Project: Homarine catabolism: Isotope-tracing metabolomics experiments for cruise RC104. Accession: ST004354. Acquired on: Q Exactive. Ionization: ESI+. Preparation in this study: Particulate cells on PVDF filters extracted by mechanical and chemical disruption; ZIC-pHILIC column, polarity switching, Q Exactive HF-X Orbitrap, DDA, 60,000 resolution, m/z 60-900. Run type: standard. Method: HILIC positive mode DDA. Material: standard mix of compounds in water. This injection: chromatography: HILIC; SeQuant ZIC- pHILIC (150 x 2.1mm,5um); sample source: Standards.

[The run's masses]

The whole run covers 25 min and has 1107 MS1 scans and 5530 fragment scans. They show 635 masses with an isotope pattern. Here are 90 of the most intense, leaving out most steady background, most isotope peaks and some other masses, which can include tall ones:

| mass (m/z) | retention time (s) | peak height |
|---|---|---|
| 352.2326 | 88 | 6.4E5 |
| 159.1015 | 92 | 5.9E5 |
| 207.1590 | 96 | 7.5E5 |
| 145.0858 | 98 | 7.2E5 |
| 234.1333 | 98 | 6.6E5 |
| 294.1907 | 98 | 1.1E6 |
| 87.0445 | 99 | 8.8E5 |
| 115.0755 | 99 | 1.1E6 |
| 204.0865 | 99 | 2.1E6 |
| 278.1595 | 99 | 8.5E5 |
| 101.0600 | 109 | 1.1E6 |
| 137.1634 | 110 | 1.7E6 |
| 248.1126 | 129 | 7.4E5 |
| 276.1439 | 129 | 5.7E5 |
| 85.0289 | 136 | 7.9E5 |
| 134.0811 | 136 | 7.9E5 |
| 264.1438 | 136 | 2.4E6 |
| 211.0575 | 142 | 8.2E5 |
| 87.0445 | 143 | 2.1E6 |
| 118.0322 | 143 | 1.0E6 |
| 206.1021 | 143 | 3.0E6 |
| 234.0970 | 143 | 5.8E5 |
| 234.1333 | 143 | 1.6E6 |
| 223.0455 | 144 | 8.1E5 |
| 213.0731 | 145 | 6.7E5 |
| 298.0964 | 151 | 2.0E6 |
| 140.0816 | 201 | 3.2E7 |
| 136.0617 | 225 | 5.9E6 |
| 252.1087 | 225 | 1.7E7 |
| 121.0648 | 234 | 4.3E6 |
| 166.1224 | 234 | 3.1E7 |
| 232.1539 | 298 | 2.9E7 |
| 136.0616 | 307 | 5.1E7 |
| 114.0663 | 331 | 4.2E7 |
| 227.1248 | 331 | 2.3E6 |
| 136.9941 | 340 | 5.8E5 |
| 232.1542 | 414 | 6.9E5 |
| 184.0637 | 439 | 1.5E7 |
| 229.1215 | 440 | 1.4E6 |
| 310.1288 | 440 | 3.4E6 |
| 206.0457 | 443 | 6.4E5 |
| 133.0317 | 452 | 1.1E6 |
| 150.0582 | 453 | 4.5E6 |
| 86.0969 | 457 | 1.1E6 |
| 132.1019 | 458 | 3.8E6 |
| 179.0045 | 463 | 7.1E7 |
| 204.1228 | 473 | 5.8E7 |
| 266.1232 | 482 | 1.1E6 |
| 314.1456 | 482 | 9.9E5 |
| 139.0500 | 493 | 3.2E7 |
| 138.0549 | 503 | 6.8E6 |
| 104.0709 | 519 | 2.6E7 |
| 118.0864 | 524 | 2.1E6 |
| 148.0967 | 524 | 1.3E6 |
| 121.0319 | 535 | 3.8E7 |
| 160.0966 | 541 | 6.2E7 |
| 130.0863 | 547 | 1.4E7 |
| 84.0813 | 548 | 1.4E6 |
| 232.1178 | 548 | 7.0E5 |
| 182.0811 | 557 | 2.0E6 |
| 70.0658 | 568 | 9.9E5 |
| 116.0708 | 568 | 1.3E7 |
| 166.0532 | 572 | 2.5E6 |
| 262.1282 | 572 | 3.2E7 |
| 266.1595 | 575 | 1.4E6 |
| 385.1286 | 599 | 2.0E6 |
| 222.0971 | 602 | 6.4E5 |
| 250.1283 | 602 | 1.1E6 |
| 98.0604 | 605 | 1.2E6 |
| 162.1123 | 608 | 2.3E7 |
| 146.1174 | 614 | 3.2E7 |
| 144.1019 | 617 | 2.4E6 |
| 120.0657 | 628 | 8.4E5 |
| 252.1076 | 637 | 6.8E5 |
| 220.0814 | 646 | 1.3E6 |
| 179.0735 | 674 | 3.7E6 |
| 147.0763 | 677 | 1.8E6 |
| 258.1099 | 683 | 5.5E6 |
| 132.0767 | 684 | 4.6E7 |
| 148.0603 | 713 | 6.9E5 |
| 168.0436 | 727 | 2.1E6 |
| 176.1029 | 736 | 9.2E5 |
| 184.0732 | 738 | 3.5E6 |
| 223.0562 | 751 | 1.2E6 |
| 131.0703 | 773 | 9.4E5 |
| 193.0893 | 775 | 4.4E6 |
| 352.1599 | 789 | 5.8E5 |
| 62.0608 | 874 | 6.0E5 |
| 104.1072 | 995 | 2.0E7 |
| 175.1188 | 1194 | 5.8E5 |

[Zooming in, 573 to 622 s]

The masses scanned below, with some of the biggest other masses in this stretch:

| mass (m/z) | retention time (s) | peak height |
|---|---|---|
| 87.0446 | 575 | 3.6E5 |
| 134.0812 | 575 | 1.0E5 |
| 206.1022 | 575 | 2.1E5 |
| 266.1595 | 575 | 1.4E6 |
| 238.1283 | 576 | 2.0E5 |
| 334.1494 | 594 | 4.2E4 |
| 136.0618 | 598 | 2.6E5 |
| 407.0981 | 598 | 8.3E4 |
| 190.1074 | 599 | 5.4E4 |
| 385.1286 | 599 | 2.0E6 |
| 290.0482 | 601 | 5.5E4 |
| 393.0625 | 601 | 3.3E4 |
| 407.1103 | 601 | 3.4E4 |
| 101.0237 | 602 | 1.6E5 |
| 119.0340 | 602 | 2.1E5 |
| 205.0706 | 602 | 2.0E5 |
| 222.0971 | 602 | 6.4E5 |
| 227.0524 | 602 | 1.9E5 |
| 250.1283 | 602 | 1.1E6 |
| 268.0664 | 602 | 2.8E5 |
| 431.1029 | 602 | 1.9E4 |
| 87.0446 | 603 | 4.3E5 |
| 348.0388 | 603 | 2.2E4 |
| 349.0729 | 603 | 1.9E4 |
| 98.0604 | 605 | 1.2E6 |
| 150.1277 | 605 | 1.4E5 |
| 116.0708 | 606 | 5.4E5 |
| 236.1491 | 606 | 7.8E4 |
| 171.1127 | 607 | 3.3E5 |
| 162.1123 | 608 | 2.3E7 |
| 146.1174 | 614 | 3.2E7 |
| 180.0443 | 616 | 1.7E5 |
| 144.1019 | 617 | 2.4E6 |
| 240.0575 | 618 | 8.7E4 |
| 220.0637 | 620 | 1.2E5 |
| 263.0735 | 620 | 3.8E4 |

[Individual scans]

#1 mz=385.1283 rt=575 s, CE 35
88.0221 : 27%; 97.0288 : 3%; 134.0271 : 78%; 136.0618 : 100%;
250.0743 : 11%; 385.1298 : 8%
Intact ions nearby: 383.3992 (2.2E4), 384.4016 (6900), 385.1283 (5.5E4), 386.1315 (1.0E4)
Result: Level 2: S-adenosylhomocysteine | C14H20N6O5S | [M+H]+ | C(SCCC(N)C(=O)O)C1OC(n2cnc3c(N)ncnc32)C(O)C1O. Compound class: Nucleosides, nucleotides, and analogues / 5-deoxyribonucleosides.
Peak assignments: 88.0221 C3H6NS+; 97.0288 C5H5O2+; 134.0271 C4H8NO2S+; 250.0743 C9H16NO5S+ (loss of C5H5N5); 385.1298 C14H21N6O5S+ (precursor)

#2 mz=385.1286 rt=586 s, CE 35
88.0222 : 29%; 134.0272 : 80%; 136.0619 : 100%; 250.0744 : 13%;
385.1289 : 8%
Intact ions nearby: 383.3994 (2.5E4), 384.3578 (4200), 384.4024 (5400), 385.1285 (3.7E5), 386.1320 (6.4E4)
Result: [M+H]+ of S-adenosylhomocysteine (C14H20N6O5S); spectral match. Nc1ncnc2c1ncn2C1OC(CSCCC(N)C(=O)O)C(O)C1O.
Peak assignments: 88.0222 C3H6NS+; 134.0272 C4H8NO2S+; 136.0619 C5H6N5+ protonated adenine; 250.0744 C9H16NO5S+ (loss of C5H5N5); 385.1289 C14H21N6O5S+ (precursor)

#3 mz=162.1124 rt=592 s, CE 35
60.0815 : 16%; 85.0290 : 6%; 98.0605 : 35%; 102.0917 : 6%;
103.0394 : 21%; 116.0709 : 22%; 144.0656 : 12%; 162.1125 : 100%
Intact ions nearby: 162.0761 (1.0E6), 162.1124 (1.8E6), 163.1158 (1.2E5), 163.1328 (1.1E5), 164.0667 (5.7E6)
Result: The ion is C7H16NO3+. Confidence 1.00.
Peak assignments: 60.0815 C3H10N+ (loss of C4H6O3); 85.0290 C4H5O2+; 98.0605 C5H8NO+; 102.0917 C5H12NO+ (loss of C2H4O2); 103.0394 C4H7O3+ (loss of C3H9N); 116.0709 C5H10NO2+ (loss of C2H6O); 162.1125 C7H16NO3+ (precursor)

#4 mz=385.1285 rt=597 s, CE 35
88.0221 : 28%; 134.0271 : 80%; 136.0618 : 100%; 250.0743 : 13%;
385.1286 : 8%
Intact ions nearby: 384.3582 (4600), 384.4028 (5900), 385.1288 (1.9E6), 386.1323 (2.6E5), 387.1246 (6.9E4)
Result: C14H20N6O5S, seen as [M+H]+. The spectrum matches S-adenosylhomocysteine, Nc1ncnc2c1ncn2C1OC(CSCCC(N)C(=O)O)C(O)C1O (MSI level 2).
Peak assignments: 88.0221 C3H6NS+; 134.0271 C4H8NO2S+; 250.0743 C9H16NO5S+ (loss of C5H5N5); 385.1286 C14H21N6O5S+ (precursor)

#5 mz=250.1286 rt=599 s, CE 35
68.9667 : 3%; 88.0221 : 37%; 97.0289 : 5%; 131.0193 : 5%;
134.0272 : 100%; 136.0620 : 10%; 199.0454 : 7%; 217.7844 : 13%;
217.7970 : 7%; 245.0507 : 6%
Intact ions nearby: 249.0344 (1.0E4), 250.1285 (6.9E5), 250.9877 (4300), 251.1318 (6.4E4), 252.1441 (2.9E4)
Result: Ion formula probably C10H20NO6+. This ion alone may not settle the call. Some main peaks are unassigned, so the spectrum may be mixed.

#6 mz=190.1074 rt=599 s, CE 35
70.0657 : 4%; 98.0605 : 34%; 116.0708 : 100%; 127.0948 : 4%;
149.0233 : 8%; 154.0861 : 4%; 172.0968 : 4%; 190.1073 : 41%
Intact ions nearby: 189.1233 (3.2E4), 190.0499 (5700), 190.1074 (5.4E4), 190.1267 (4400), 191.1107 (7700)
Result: The ion is C8H16NO4+. Confidence 1.00. Class: Carboxylic acids and derivatives.
Peak assignments: 70.0657 C4H8N+ (loss of C4H8O4); 98.0605 C5H8NO+ (loss of C3H8O3); 116.0708 C5H10NO2+ (loss of C3H6O2); 190.1073 C8H16NO4+ (precursor)

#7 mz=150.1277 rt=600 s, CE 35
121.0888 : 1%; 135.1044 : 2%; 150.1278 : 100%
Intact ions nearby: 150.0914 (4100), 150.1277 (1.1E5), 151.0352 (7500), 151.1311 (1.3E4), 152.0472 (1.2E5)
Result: The ion is C10H16N+. Confidence 1.00.
Peak assignments: 121.0888 C8H11N+•; 135.1044 C9H13N+•; 150.1278 C10H16N+ (precursor)

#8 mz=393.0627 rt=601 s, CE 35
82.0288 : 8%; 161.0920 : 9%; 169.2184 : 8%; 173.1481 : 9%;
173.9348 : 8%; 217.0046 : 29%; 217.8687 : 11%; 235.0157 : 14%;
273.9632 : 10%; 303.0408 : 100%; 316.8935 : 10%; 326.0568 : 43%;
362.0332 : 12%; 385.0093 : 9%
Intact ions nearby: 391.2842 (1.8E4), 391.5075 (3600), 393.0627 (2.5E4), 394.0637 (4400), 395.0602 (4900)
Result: By mass alone: 82.0288 C4H4NO+.

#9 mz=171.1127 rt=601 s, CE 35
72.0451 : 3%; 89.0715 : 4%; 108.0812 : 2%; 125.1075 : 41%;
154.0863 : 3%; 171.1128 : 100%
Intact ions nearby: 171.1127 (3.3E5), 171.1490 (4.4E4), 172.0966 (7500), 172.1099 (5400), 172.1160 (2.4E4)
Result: Ion C8H15N2O2+, likely [M+H]+ of C8H14N2O2; structure open. Confidence 0.85.
Peak assignments: 72.0451 C3H6NO+ (loss of C5H9NO); 89.0715 C3H9N2O+ (loss of C5H6O); 108.0812 C7H10N+ (loss of CH5NO2); 125.1075 C7H13N2+ (loss of CH2O2); 154.0863 C8H12NO2+ (loss of NH3); 171.1128 C8H15N2O2+ (precursor)

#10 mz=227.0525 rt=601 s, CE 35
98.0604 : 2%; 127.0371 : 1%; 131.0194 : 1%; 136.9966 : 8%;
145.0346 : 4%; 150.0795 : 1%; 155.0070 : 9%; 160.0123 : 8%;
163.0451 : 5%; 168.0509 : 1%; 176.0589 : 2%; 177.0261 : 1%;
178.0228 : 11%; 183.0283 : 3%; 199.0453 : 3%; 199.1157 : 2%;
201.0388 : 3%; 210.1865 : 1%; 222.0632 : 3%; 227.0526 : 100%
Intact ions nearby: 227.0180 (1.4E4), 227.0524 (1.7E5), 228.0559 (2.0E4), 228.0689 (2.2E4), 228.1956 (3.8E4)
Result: The ion is C8H12NaO6+. This ion alone may not settle the call.

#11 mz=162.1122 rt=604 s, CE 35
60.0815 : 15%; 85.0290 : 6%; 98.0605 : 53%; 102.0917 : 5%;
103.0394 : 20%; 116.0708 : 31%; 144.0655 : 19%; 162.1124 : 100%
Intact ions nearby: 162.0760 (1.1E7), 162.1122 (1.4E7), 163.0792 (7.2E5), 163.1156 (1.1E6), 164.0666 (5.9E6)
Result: The ion is C7H16NO3+. Confidence 1.00.
Peak assignments: 60.0815 C3H10N+ (loss of C4H6O3); 85.0290 C4H5O2+; 98.0605 C5H8NO+; 102.0917 C5H12NO+ (loss of C2H4O2); 103.0394 C4H7O3+ (loss of C3H9N); 116.0708 C5H10NO2+ (loss of C2H6O); 162.1124 C7H16NO3+ (precursor)

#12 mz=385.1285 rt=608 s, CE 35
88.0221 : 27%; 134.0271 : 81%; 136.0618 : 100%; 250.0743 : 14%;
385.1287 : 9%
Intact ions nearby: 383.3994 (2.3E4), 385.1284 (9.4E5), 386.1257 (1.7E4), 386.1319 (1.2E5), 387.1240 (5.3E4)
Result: Level 2: S-adenosylhomocysteine | C14H20N6O5S | [M+H]+ | Nc1ncnc2c1ncn2C1OC(CSCCC(N)C(=O)O)C(O)C1O. Class: Nucleosides, nucleotides, and analogues / 5-deoxyribonucleosides.
Peak assignments: 88.0221 C3H6NS+; 134.0271 C4H8NO2S+; 250.0743 C9H16NO5S+ (loss of C5H5N5); 385.1287 C14H21N6O5S+ (precursor)

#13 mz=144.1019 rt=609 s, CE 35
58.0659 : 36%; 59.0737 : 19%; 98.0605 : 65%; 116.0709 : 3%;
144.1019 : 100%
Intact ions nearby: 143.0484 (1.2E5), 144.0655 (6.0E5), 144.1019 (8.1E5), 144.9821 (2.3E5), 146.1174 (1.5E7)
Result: The ion is C7H14NO2+. Confidence 0.99.
Peak assignments: 58.0659 C3H8N+ (loss of C4H6O2); 98.0605 C5H8NO+ (loss of C2H6O); 116.0709 C5H10NO2+ (loss of C2H4); 144.1019 C7H14NO2+ (precursor)

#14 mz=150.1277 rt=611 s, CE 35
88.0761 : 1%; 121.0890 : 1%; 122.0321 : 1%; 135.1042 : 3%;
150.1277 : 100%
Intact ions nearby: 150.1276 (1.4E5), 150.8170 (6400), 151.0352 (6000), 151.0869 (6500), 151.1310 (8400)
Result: The ion is C10H16N+. Confidence 0.99.
Peak assignments: 121.0890 C8H11N+•; 135.1042 C9H13N+•; 150.1277 C10H16N+ (precursor)

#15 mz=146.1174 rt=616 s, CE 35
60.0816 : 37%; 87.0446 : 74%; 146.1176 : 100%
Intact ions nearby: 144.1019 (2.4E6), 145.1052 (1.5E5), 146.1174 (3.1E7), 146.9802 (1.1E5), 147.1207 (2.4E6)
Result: The ion is C7H16NO2+. Confidence 1.00.
Possible structures for C7H16NO2 [M]+ (probability): 41% Deoxycarnitine, C[N+](C)(C)CCCC(=O)O; 32% Acetylcholine, CC(=O)OCC[N+](C)(C)C; 27% none of these
Peak assignments: 60.0816 C3H10N+ (loss of C4H6O2); 87.0446 C4H7O2+ (loss of C3H9N); 146.1176 C7H16NO2+ (precursor)

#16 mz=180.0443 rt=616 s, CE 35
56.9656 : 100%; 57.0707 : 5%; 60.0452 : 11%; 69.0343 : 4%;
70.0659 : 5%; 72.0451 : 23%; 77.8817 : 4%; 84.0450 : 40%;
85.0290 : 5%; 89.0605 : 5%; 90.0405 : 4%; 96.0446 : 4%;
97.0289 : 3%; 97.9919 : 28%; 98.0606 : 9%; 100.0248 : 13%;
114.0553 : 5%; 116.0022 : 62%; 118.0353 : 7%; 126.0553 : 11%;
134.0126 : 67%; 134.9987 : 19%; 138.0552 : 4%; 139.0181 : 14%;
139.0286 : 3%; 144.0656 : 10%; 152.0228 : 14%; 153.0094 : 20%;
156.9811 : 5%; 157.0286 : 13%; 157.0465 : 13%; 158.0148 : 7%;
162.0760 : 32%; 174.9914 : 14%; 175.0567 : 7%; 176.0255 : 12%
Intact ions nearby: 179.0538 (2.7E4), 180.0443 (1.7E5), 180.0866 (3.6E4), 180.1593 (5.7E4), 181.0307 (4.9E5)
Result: By mass alone: 98.0606 C5H8NO+, 84.0450 C4H6NO+, 72.0451 C3H6NO+. Commonly read as 84.0450 (glutamate or glutamine fragment), though other structures fit.

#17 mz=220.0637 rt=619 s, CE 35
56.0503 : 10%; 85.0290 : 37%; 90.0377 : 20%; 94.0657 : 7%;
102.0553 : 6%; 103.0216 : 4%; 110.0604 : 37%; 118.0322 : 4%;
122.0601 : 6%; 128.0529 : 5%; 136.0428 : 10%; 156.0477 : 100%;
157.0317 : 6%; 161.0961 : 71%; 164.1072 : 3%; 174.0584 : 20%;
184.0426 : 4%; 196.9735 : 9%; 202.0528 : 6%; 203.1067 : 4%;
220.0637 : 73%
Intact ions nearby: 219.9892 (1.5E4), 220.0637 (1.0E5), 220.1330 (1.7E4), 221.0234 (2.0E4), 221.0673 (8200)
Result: Ion formula probably C8H14NO4S+. Confidence 0.80. Class: Carboxylic acids and derivatives.
Peak assignments: 56.0503 C3H6N+ (loss of C5H8O4S); 85.0290 C4H5O2+ (loss of C4H9NO2S); 90.0377 C3H8NS+ (loss of C5H6O4); 94.0657 C6H8N+ (loss of C2H6O4S); 102.0553 C4H8NO2+ (loss of C4H6O2S); 103.0216 C4H7OS+ (loss of C4H7NO3); 110.0604 C6H8NO+ (loss of C2H6O3S); 122.0601 C7H8NO+; 128.0529 C6H10NS+ (loss of C2H4O4); 136.0428 C4H10NO2S+ (loss of C4H4O2); 156.0477 C7H10NOS+ (loss of CH2O2 + H2O); 157.0317 C7H9O2S+ (loss of CH5NO2); 174.0584 C7H12NO2S+ (loss of CH2O2); 220.0637 C8H14NO4S+ (precursor)

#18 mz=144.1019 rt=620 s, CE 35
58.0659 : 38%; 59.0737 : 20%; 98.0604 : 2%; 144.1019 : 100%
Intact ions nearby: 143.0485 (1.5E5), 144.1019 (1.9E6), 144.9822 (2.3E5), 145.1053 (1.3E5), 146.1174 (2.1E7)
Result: The ion is C7H14NO2+. Confidence 1.00.
Peak assignments: 58.0659 C3H8N+ (loss of C4H6O2); 98.0604 C5H8NO+ (loss of C2H6O); 144.1019 C7H14NO2+ (precursor)

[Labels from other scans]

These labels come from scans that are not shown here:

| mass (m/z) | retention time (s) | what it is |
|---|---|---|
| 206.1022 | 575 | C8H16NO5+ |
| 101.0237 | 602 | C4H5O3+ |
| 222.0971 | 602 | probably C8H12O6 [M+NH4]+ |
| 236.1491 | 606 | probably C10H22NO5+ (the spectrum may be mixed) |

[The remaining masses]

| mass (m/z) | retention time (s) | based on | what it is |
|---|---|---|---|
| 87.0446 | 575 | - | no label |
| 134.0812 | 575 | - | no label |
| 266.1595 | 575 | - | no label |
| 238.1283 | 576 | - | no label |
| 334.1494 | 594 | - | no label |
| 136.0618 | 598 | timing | probably an in-source fragment of the molecule that gives 385.1286 (putatively S-adenosylhomocysteine) |
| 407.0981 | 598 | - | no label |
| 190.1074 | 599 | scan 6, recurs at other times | C8H16NO4+ (perhaps background, or a peak's tail) |
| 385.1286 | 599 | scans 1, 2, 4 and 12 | putatively S-adenosylhomocysteine, C14H20N6O5S [M+H]+ |
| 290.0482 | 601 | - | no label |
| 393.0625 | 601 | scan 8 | no label |
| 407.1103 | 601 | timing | probably [M+Na]+ of the molecule that gives 385.1286 (putatively S-adenosylhomocysteine) |
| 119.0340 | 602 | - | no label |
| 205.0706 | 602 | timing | probably [M+H]+ of the molecule that gives 222.0971 (C8H12O6) |
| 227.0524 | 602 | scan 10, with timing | probably [M+Na]+ of the molecule that gives 222.0971 (C8H12O6) |
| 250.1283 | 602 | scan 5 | tentatively C10H20NO6+ (the spectrum may be mixed) |
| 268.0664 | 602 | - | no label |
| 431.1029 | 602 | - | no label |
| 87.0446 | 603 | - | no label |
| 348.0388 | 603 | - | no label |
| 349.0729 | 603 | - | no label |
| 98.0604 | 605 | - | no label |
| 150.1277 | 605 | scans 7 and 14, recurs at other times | C10H16N+ (perhaps background, or a peak's tail) |
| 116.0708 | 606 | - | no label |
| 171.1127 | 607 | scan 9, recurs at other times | probably C8H14N2O2 [M+H]+ (perhaps background, or a peak's tail) |
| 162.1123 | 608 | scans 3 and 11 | C7H16NO3+ |
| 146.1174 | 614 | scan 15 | C7H16NO2+ |
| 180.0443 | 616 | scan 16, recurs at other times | no label (perhaps background, or a peak's tail) |
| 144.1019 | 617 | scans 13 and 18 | C7H14NO2+ |
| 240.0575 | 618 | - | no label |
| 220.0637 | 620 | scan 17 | tentatively C8H14NO4S+ |
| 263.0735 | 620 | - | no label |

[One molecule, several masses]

- At 599 s, 3 masses probably come from one molecule, putatively S-adenosylhomocysteine (C14H20N6O5S): 385.1286 [M+H]+, 407.1103 [M+Na]+ and 136.0618 fragment.
- At 602 s, 3 masses probably come from one molecule, C8H12O6: 222.0971 [M+NH4]+, 205.0706 [M+H]+ and 227.0524 [M+Na]+.